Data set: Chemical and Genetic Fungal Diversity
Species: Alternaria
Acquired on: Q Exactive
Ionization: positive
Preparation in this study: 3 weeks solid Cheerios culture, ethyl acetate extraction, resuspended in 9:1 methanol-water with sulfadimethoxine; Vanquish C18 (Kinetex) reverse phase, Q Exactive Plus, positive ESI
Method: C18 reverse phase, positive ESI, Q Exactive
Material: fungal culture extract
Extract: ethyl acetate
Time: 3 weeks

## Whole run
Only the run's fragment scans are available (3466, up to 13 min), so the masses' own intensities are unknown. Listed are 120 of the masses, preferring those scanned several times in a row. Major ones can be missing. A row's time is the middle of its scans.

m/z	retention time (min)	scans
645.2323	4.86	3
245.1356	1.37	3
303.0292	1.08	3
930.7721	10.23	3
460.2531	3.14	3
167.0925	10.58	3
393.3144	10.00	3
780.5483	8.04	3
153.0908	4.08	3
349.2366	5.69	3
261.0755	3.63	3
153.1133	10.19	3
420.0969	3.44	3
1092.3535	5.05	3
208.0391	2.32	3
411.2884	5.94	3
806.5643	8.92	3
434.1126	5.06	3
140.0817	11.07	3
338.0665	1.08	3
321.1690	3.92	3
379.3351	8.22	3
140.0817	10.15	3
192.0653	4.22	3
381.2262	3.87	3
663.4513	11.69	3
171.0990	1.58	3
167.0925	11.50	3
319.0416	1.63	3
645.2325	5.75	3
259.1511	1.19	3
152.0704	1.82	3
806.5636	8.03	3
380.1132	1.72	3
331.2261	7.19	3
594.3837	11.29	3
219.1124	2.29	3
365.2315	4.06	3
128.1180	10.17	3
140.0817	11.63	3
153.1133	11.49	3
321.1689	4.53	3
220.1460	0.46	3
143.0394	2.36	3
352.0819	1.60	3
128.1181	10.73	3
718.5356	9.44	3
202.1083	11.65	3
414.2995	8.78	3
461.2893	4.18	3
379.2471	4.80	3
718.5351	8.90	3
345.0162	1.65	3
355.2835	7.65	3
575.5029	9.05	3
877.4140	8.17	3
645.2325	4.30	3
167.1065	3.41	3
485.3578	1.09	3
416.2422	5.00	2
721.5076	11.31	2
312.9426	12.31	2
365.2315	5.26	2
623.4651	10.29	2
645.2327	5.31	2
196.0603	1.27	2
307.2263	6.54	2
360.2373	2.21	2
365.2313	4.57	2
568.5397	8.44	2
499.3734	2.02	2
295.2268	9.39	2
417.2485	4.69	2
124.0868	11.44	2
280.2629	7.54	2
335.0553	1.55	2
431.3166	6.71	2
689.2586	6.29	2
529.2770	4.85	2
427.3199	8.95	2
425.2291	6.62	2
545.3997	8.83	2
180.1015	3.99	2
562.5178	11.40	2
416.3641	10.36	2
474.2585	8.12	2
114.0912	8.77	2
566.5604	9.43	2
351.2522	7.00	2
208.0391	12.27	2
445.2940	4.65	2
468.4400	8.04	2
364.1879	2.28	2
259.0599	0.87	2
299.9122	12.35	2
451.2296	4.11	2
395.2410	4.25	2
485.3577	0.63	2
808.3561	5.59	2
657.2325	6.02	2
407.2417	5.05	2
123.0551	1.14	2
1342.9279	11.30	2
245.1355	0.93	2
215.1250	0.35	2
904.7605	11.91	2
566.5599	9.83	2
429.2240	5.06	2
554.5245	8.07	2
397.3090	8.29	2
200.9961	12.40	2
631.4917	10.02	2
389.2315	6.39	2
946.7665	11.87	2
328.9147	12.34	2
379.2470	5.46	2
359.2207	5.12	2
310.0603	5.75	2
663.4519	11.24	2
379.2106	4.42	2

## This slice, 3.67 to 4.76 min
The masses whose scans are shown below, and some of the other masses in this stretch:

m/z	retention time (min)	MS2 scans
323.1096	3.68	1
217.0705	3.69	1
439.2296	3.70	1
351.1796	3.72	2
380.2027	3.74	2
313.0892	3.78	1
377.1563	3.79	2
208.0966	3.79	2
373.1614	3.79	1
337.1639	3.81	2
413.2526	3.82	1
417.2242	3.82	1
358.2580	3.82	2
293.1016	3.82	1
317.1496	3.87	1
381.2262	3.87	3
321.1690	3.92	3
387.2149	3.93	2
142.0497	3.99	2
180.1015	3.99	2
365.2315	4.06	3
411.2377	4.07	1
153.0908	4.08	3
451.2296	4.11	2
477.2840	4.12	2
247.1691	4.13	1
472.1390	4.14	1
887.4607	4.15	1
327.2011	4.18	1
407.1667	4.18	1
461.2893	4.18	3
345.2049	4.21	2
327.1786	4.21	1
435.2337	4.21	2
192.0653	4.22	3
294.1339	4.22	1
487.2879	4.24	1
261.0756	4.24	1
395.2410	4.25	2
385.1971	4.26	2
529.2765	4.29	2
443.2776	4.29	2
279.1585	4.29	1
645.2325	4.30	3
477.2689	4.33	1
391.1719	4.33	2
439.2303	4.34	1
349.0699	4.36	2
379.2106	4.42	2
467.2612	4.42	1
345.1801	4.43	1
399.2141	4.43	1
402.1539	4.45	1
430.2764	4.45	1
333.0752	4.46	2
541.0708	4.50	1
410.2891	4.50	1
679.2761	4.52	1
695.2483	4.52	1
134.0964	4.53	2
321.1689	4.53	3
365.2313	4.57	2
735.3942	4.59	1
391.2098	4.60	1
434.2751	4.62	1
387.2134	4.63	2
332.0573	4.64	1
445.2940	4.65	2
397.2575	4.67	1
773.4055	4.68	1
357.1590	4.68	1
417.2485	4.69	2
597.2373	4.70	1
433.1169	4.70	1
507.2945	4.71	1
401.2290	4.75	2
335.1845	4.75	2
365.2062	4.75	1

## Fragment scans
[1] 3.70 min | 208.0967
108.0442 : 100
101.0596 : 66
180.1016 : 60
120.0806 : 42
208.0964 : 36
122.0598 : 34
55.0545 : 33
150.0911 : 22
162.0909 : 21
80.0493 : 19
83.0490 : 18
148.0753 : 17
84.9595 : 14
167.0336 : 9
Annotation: Composition C11H14NO3+; not identified further. (p = 0.99).
Peak assignments:
- 55.0545 C4H7+
- 80.0493 C5H6N+
- 83.0490 C5H7O+
- 101.0596 C5H9O2+
- 108.0442 C6H6NO+
- 120.0806 C8H10N+ (loss of C3H4O3)
- 122.0598 C7H8NO+ (loss of C4H6O2)
- 148.0753 C9H10NO+ (loss of C2H4O2)
- 150.0911 C9H12NO+ (loss of C2H2O2)
- 162.0909 C10H12NO+ (loss of CH2O2)
- 180.1016 C10H14NO2+ (loss of CO)
- 208.0964 precursor
Candidates, with the chance of each:
- 5-[2-formyl-5-(hydroxymethyl)pyrrol-1-yl]pentanoic acid, O=Cc1ccc(CO)n1CCCCC(=O)O as [M+H-H2O]+ (in silico): 0.06
- CC(C)C1C(=O)OCc2ccc(C=O)n21 as [M+H]+: 0.06
- CC(CC(=O)O)Cn1c(C=O)ccc1CO as [M+H-H2O]+ (in silico): 0.03
- not listed: 0.85

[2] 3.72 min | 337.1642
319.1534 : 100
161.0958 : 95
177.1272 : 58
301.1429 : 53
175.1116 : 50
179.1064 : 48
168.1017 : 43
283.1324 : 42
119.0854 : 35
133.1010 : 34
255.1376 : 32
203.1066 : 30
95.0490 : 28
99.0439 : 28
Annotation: Composition C18H25O6+; not identified further. (p = 0.99).
Peak assignments:
- 95.0490 C6H7O+
- 99.0439 C5H7O2+
- 119.0854 C9H11+
- 133.1010 C10H13+
- 161.0958 C11H13O+
- 175.1116 C12H15O+
- 177.1272 C12H17O+
- 179.1064 C11H15O2+
- 203.1066 C13H15O2+
- 255.1376 C17H19O2+
- 283.1324 C18H19O3+ (loss of 3 H2O)
- 301.1429 C18H21O4+ (loss of 2 H2O)
- 319.1534 C18H23O5+ (loss of H2O)

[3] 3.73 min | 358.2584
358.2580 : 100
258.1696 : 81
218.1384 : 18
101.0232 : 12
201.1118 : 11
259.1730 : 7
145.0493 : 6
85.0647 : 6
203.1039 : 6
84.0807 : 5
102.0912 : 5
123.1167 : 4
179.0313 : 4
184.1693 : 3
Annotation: Ion C19H36NO5+, likely [M+H]+ of C19H35NO5; structure open. (p = 0.98).
Peak assignments:
- 84.0807 C5H10N+
- 85.0647 C5H9O+
- 101.0232 C4H5O3+
- 102.0912 C5H12NO+
- 123.1167 C9H15+
- 145.0493 C6H9O4+
- 184.1693 C11H22NO+
- 201.1118 C10H17O4+
- 218.1384 C10H20NO4+
- 258.1696 C13H24NO4+
- 358.2580 precursor
Candidates for C19H35NO5 [M+H]+, with the chance of each:
- CCCCOC(=O)CCC(=O)OCCN1C(C)(C)CC(O)CC1(C)C (in silico): 0.20
- CC(C)COC(=O)CCC(=O)OCCN1C(C)(C)CC(O)CC1(C)C (in silico): 0.03
- not listed: 0.77

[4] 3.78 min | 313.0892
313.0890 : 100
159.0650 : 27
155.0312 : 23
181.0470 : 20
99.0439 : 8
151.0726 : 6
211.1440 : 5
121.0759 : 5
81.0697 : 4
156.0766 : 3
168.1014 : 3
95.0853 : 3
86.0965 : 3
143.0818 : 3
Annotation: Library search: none. No confident formula. Neutral losses: C5H8O4 to 181.0470. Fragments with one fitting formula: 159.0650 C7H11O4+, 156.0766 C6H10N3O2+, 143.0818 C6H11N2O2+, 121.0759 C7H9N2+, 99.0439 C5H7O2+, 95.0853 C7H11+, 86.0965 C5H12N+, 81.0697 C6H9+.

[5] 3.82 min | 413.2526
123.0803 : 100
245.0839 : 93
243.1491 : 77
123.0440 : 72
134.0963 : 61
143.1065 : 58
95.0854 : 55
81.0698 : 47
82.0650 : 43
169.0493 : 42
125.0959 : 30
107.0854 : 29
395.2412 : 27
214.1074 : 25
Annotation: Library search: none. No confident formula. Neutral losses: H2O to 395.2412. Fragments with one fitting formula: 169.0493 C8H9O4+, 143.1065 C8H15O2+, 134.0963 C9H12N+, 125.0959 C8H13O+, 123.0803 C8H11O+, 123.0440 C7H7O2+, 107.0854 C8H11+, 95.0854 C7H11+, 82.0650 C5H8N+, 81.0698 C6H9+.

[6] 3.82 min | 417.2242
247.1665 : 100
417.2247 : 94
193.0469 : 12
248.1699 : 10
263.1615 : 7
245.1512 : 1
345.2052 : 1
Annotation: Ion C22H34NaO6+, likely [M+Na]+ of C22H34O6; structure open. (p = 0.96). Class: Prenol lipids.
Peak assignments:
- 193.0469 C8H10NaO4+
- 247.1665 C14H24NaO2+
- 263.1615 C14H24NaO3+
- 417.2247 precursor
Candidates for C22H34O6 [M+Na]+, with the chance of each:
- Guignardone W, COC1CC(O)C2=C(CC3C(C(C)=CCC(O)C(C)(C)O)CCC3(C)O2)C1=O: 0.44
- not listed: 0.56

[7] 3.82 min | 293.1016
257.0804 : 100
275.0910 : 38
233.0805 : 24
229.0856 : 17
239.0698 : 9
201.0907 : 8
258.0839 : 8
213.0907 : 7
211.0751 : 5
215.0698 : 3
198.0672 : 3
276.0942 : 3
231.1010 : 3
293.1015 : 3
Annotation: C15H16O6, [M+H]+: Altenuene or an isomer (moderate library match). COc1cc(O)c2c(c1)C1=CC(O)C(O)CC1(C)OC2=O. (Organoheterocyclic compounds / Benzopyrans).
Peak assignments:
- 201.0907 C13H13O2+ (loss of C2H4O4)
- 211.0751 C14H11O2+
- 213.0907 C14H13O2+ (loss of CH4O4)
- 215.0698 C13H11O3+ (loss of C2H6O3)
- 229.0856 C14H13O3+ (loss of CH2O2 + H2O)
- 231.1010 C14H15O3+ (loss of CH2O3)
- 239.0698 C15H11O3+ (loss of 3 H2O)
- 257.0804 C15H13O4+ (loss of 2 H2O)
- 275.0910 C15H15O5+ (loss of H2O)
- 293.1015 precursor

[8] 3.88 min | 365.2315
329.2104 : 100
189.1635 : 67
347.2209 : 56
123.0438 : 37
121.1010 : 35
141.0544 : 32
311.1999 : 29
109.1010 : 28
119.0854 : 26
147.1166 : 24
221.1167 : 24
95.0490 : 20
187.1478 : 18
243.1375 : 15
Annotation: Composition C21H33O5+; not identified further. (p = 1.00).
Peak assignments:
- 95.0490 C6H7O+
- 109.1010 C8H13+
- 119.0854 C9H11+
- 121.1010 C9H13+
- 123.0438 C7H7O2+
- 141.0544 C7H9O3+
- 147.1166 C11H15+
- 187.1478 C14H19+
- 189.1635 C14H21+
- 221.1167 C13H17O3+
- 311.1999 C21H27O2+ (loss of 3 H2O)
- 329.2104 C21H29O3+ (loss of 2 H2O)
- 347.2209 C21H31O4+ (loss of H2O)

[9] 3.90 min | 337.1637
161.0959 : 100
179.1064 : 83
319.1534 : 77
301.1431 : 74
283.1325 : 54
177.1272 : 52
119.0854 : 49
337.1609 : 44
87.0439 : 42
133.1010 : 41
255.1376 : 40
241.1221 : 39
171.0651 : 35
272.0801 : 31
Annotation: Ion C18H25O6+, likely [M+H]+ of C18H24O6; structure open. (p = 0.71).
Peak assignments:
- 87.0439 C4H7O2+
- 119.0854 C9H11+
- 133.1010 C10H13+
- 161.0959 C11H13O+
- 171.0651 C8H11O4+
- 177.1272 C12H17O+
- 179.1064 C11H15O2+
- 241.1221 C16H17O2+
- 255.1376 C17H19O2+
- 283.1325 C18H19O3+ (loss of 3 H2O)
- 301.1431 C18H21O4+ (loss of 2 H2O)
- 319.1534 C18H23O5+ (loss of H2O)
- 337.1609 precursor

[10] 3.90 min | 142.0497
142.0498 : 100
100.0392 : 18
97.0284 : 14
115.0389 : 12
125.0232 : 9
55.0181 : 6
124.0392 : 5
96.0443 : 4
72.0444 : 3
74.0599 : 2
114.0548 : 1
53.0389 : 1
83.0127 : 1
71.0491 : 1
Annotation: Ion C6H8NO3+, likely [M+H]+ of C6H7NO3; structure open. (p = 0.86).
Peak assignments:
- 53.0389 C4H5+ (loss of C2H3NO3)
- 55.0181 C3H3O+ (loss of C3H5NO2)
- 71.0491 C4H7O+ (loss of C2HNO2)
- 72.0444 C3H6NO+ (loss of C3H2O2)
- 83.0127 C4H3O2+ (loss of C2H5NO)
- 96.0443 C5H6NO+ (loss of CH2O2)
- 97.0284 C5H5O2+ (loss of CH3NO)
- 100.0392 C4H6NO2+ (loss of C2H2O)
- 114.0548 C5H8NO2+ (loss of CO)
- 115.0389 C5H7O3+ (loss of HCN)
- 124.0392 C6H6NO2+ (loss of H2O)
- 125.0232 C6H5O3+ (loss of NH3)
- 142.0498 precursor
Candidates for C6H7NO3 [M+H]+, with the chance of each:
- azepane-2,4,5-trione, O=C1CC(=O)C(=O)CCN1: 0.06
- 4-acetyl-3-hydroxy-1,2-dihydropyrrol-5-one, CC(=O)C1=C(O)CNC1=O: 0.04
- 4-hydroxy-6-oxo-2,3-dihydro-1H-pyridine-5-carbaldehyde, O=CC1=C(O)CCNC1=O: 0.03
- 3-acetyl-4-hydroxy-1,2-dihydropyrrol-5-one, CC(=O)C1=C(O)C(=O)NC1: 0.03
- not listed: 0.84

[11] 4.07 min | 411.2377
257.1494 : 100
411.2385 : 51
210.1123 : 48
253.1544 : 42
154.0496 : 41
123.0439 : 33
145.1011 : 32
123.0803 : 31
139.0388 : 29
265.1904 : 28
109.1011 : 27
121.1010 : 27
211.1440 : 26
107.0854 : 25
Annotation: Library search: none. No confident formula. Fragments with one fitting formula: 154.0496 C7H8NO3+, 145.1011 C11H13+, 139.0388 C7H7O3+, 123.0803 C8H11O+, 123.0439 C7H7O2+, 121.1010 C9H13+, 109.1011 C8H13+, 107.0854 C8H11+.

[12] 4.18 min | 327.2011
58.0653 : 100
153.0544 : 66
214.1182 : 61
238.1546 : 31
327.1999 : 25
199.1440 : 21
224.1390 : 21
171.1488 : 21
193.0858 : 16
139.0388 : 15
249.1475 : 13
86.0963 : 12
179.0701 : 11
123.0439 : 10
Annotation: Ion C15H27N4O4+, likely [M+H]+ of C15H26N4O4; structure open. This scan alone may not settle the call. (p = 0.75).
Peak assignments:
- 58.0653 C3H8N+
- 86.0963 C5H12N+
- 123.0439 C7H7O2+
- 139.0388 C7H7O3+
- 153.0544 C8H9O3+
- 171.1488 C9H19N2O+
- 179.0701 C10H11O3+
- 193.0858 C11H13O3+
- 199.1440 C10H19N2O2+
- 214.1182 C9H16N3O3+
- 224.1390 C11H18N3O2+
- 238.1546 C12H20N3O2+ (loss of C3H7NO2)
- 327.1999 precursor

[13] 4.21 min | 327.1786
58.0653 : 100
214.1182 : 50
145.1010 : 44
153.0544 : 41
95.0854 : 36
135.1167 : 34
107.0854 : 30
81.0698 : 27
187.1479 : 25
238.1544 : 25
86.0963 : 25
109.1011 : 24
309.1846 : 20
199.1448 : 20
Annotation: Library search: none. No confident formula. Fragments with one fitting formula: 153.0544 C8H9O3+, 145.1010 C11H13+, 135.1167 C10H15+, 109.1011 C8H13+, 107.0854 C8H11+, 95.0854 C7H11+, 86.0963 C5H12N+, 81.0698 C6H9+, 58.0653 C3H8N+. Commonly read as 86.0963 (leucine or isoleucine immonium), though other structures fit.

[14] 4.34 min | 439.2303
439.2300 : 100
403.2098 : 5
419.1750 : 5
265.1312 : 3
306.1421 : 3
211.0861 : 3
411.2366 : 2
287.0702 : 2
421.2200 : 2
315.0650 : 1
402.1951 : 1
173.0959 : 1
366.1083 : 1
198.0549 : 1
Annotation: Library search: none. No confident formula. Neutral losses: H2O to 421.2200, CO to 411.2366, 2 H2O to 403.2098.

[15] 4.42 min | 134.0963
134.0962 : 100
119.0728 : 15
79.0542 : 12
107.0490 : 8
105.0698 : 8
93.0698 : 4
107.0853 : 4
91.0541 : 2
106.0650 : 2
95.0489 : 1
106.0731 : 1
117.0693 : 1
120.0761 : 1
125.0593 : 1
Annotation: Composition C9H12N+; not identified further. (p = 1.00).
Peak assignments:
- 79.0542 C6H7+ (loss of C3H5N)
- 91.0541 C7H7+ (loss of C2H5N)
- 93.0698 C7H9+ (loss of C2H3N)
- 105.0698 C8H9+ (loss of CH3N)
- 106.0650 C7H8N+ (loss of C2H4)
- 107.0853 C8H11+ (loss of HCN)
- 117.0693 C9H9+ (loss of NH3)
- 119.0728 C8H9N+•
- 134.0962 precursor

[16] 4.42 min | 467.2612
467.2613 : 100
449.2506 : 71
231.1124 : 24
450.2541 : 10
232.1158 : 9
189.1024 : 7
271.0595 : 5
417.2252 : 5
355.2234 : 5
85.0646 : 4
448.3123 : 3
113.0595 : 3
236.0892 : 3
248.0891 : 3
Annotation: Ion C23H40NaO8+, likely [M+Na]+ of C23H40O8; structure open. This scan alone may not settle the call. (p = 0.90).
Peak assignments:
- 85.0646 C5H9O+
- 113.0595 C6H9O2+
- 449.2506 C23H38NaO7+ (loss of H2O)
- 467.2613 precursor

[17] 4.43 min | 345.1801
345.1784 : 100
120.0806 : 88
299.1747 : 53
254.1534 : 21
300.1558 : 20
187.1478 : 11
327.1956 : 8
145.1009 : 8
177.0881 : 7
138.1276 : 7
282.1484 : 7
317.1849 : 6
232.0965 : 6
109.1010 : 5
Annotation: Composition C19H25N2O4+; not identified further. (p = 0.99). Class: Carboxylic acids and derivatives.
Peak assignments:
- 109.1010 C8H13+
- 120.0806 C8H10N+
- 138.1276 C9H16N+
- 145.1009 C11H13+
- 187.1478 C14H19+
- 232.0965 C13H14NO3+
- 254.1534 C17H20NO+ (loss of C2H5NO3)
- 282.1484 C18H20NO2+ (loss of CH5NO2)
- 299.1747 C18H23N2O2+ (loss of CH2O2)
- 317.1849 C18H25N2O3+ (loss of CO)
- 345.1784 precursor

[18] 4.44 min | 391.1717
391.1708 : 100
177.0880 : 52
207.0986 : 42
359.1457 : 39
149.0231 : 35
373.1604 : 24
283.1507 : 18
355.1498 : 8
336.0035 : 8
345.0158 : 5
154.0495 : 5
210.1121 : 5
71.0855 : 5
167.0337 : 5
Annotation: Ion C19H28NaO7+, likely [M+Na]+ of C19H28O7; structure open. This scan alone may not settle the call. (p = 0.91).
Peak assignments:
- 71.0855 C5H11+
- 149.0231 C8H5O3+
- 167.0337 C8H7O4+
- 177.0880 C9H14NaO2+
- 207.0986 C10H16NaO3+
- 283.1507 C13H24NaO5+
- 359.1457 C18H24NaO6+ (loss of CH4O)
- 373.1604 C19H26NaO6+ (loss of H2O)
- 391.1708 precursor

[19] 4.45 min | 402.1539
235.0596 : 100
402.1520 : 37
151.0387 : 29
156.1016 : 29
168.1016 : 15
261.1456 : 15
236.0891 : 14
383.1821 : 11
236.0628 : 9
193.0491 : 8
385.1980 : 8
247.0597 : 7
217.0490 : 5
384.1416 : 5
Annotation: Ion C21H24NO7+, likely [M+H]+ of C21H23NO7; structure open. (p = 0.88).
Peak assignments:
- 151.0387 C8H7O3+
- 156.1016 C8H14NO2+
- 168.1016 C9H14NO2+
- 193.0491 C10H9O4+
- 217.0490 C12H9O4+
- 235.0596 C12H11O5+
- 247.0597 C13H11O5+
- 402.1520 precursor

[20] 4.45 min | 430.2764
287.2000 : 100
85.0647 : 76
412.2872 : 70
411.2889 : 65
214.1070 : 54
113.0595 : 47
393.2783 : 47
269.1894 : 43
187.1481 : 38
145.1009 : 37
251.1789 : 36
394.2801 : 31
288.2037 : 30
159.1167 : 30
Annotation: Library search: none. No confident formula. Fragments with one fitting formula: 159.1167 C12H15+, 145.1009 C11H13+, 113.0595 C6H9O2+, 85.0647 C5H9O+.

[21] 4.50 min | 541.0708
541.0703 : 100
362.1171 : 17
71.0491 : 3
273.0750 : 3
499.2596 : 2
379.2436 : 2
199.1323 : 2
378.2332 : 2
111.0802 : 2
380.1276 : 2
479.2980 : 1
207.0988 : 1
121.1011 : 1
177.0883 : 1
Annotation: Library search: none. No confident formula. Fragments with one fitting formula: 121.1011 C9H13+, 111.0802 C7H11O+, 71.0491 C4H7O+.

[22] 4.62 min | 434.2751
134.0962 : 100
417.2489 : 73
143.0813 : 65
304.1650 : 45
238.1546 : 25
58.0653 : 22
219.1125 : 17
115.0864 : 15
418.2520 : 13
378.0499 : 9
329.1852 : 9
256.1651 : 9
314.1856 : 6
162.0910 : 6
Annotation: Ion C22H36N5O4+, likely [M+NH4]+ of C22H32N4O4; structure open. (p = 0.99). Class: Carboxylic acids and derivatives.
Peak assignments:
- 58.0653 C3H8N+
- 115.0864 C5H11N2O+
- 134.0962 C9H12N+
- 143.0813 C6H11N2O2+
- 162.0910 C10H12NO+
- 219.1125 C12H15N2O2+
- 238.1546 C12H20N3O2+
- 256.1651 C12H22N3O3+
- 304.1650 C16H22N3O3+
- 314.1856 C18H24N3O2+
- 329.1852 C19H25N2O3+
- 417.2489 C22H33N4O4+ (loss of NH3)

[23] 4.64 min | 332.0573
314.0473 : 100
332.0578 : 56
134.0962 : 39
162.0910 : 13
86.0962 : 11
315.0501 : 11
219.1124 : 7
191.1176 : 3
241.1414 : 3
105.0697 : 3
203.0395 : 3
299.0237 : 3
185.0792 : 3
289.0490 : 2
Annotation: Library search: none. Formula candidates: C16H14NO5S+ 0.13. Neutral losses: H2O to 314.0473. Fragments with one fitting formula: 86.0962 C5H12N+.

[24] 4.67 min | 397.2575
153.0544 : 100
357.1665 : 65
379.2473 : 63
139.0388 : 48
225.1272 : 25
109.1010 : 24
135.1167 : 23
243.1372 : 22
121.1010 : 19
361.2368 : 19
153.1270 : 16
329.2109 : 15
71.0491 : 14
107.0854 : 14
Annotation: Ion C22H37O6+, likely [M+H]+ of C22H36O6; structure open. (p = 0.85). Class: Prenol lipids.
Peak assignments:
- 71.0491 C4H7O+
- 107.0854 C8H11+
- 109.1010 C8H13+
- 121.1010 C9H13+
- 135.1167 C10H15+
- 139.0388 C7H7O3+
- 153.0544 C8H9O3+
- 153.1270 C10H17O+
- 329.2109 C21H29O3+
- 361.2368 C22H33O4+ (loss of 2 H2O)
- 379.2473 C22H35O5+ (loss of H2O)
Candidates for C22H36O6 [M+H]+, with the chance of each:
- COC1CC(O)C(=O)C(CC=C(C)CCC=C(C)CCC(O)C(C)(C)O)=C1O (in silico): 0.18
- not listed: 0.82

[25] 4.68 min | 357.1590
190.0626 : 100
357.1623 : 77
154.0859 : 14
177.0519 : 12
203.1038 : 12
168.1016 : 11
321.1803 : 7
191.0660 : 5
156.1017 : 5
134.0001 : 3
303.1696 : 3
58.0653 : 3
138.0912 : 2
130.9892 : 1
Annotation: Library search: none. No confident formula. Fragments with one fitting formula: 156.1017 C8H14NO2+, 154.0859 C8H12NO2+.

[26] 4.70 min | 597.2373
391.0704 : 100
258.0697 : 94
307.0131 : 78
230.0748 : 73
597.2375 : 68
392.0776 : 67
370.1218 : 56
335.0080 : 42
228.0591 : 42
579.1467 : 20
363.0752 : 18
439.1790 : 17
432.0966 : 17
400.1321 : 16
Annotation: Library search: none. Formula candidates: C30H37N4O7S+ 0.08.

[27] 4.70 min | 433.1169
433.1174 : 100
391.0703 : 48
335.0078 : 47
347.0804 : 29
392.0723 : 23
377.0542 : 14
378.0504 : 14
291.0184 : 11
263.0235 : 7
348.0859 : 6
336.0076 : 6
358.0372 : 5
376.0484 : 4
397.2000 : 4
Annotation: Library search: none. Formula candidates: C19H21N4O6S+ 0.34. Neutral losses: C3H6 to 391.0703, C4H8 to 377.0542.

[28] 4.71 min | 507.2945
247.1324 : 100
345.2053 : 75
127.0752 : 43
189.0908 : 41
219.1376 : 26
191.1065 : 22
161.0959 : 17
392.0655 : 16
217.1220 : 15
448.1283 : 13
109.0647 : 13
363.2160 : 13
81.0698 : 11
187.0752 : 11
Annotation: Composition C28H43O8+; not identified further. (p = 0.94).
Peak assignments:
- 81.0698 C6H9+
- 109.0647 C7H9O+
- 127.0752 C7H11O2+
- 161.0959 C11H13O+
- 187.0752 C12H11O2+
- 189.0908 C12H13O2+
- 191.1065 C12H15O2+
- 217.1220 C14H17O2+
- 219.1376 C14H19O2+
- 247.1324 C15H19O3+
- 345.2053 C21H29O4+
- 363.2160 C21H31O5+

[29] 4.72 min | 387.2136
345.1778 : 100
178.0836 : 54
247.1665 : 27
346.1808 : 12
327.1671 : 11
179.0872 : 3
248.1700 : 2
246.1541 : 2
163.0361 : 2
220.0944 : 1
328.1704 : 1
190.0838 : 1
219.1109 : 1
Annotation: Ion C21H32NaO5+, likely [M+Na]+ of C21H32O5; structure open.

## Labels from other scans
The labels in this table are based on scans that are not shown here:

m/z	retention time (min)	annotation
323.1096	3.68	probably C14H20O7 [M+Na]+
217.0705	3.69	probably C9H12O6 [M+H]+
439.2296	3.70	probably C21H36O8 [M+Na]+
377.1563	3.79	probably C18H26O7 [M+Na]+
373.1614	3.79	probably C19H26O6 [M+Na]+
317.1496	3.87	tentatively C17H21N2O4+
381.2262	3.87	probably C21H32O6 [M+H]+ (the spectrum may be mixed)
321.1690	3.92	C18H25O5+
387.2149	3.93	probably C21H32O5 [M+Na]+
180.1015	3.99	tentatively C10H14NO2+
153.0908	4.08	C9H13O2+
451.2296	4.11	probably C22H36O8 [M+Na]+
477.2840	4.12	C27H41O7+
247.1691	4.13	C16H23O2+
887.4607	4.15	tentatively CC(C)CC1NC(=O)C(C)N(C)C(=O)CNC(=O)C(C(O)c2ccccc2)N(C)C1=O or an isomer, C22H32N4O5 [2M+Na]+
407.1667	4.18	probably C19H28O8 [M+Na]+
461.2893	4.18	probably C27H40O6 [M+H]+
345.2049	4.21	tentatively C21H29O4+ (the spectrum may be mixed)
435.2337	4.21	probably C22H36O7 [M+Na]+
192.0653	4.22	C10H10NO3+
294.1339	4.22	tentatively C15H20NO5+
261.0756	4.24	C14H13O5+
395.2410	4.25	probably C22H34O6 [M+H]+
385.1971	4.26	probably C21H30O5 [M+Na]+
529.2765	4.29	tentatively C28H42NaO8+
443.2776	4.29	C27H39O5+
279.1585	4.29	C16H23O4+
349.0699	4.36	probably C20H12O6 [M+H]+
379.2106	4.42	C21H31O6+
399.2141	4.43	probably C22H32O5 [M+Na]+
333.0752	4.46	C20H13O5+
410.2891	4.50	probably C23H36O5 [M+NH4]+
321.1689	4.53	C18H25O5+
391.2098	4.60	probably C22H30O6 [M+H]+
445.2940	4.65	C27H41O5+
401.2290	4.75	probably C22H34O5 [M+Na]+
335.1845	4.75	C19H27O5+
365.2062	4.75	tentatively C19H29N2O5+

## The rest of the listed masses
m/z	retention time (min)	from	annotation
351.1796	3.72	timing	probably [M+H]+ of the molecule that gives 373.1614 (C19H26O6)
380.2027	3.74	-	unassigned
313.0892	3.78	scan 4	unassigned
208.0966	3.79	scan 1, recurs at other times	C11H14NO3+ (perhaps background, or a peak's tail)
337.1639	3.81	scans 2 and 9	probably C18H24O6 [M+H]+
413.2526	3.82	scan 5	unassigned
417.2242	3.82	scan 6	probably C22H34O6 [M+Na]+
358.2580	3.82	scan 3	probably C19H35NO5 [M+H]+
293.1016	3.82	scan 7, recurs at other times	tentatively Altenuene or an isomer, C15H16O6 [M+H]+ (perhaps background, or a peak's tail)
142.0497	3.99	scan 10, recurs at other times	probably C6H7NO3 [M+H]+ (perhaps background, or a peak's tail)
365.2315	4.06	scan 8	C21H33O5+
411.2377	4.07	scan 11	unassigned
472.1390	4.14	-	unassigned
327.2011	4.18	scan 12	probably C15H26N4O4 [M+H]+
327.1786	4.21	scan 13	unassigned
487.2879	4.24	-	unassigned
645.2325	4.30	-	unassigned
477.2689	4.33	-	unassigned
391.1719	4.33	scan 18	probably C19H28O7 [M+Na]+
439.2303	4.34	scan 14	unassigned
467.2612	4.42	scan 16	probably C23H40O8 [M+Na]+
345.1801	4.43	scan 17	C19H25N2O4+
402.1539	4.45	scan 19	probably C21H23NO7 [M+H]+
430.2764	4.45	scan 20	unassigned
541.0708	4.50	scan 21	unassigned
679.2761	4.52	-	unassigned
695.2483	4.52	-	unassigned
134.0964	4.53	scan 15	C9H12N+
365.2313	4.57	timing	probably [M+H]+ of the molecule that gives 387.2134 (C21H32O5)
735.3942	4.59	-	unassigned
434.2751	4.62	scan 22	probably C22H32N4O4 [M+NH4]+
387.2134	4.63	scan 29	probably C21H32O5 [M+Na]+
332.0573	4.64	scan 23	unassigned
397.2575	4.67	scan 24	probably C22H36O6 [M+H]+
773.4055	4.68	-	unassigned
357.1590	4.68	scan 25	unassigned
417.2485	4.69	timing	probably [M+H]+ of the molecule that gives 434.2751 (C22H32N4O4)
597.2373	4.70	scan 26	unassigned
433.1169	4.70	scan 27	unassigned
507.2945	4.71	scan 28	C28H43O8+

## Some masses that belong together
- At 3.79 min, 2 masses probably come from one molecule, C19H26O6: 373.1614 [M+Na]+ and 351.1796 [M+H]+.
- At 4.62 min, 2 masses probably come from one molecule, C22H32N4O4: 434.2751 [M+NH4]+ and 417.2485 [M+H]+.
- At 4.63 min, 2 masses probably come from one molecule, C21H32O5: 387.2134 [M+Na]+ and 365.2313 [M+H]+.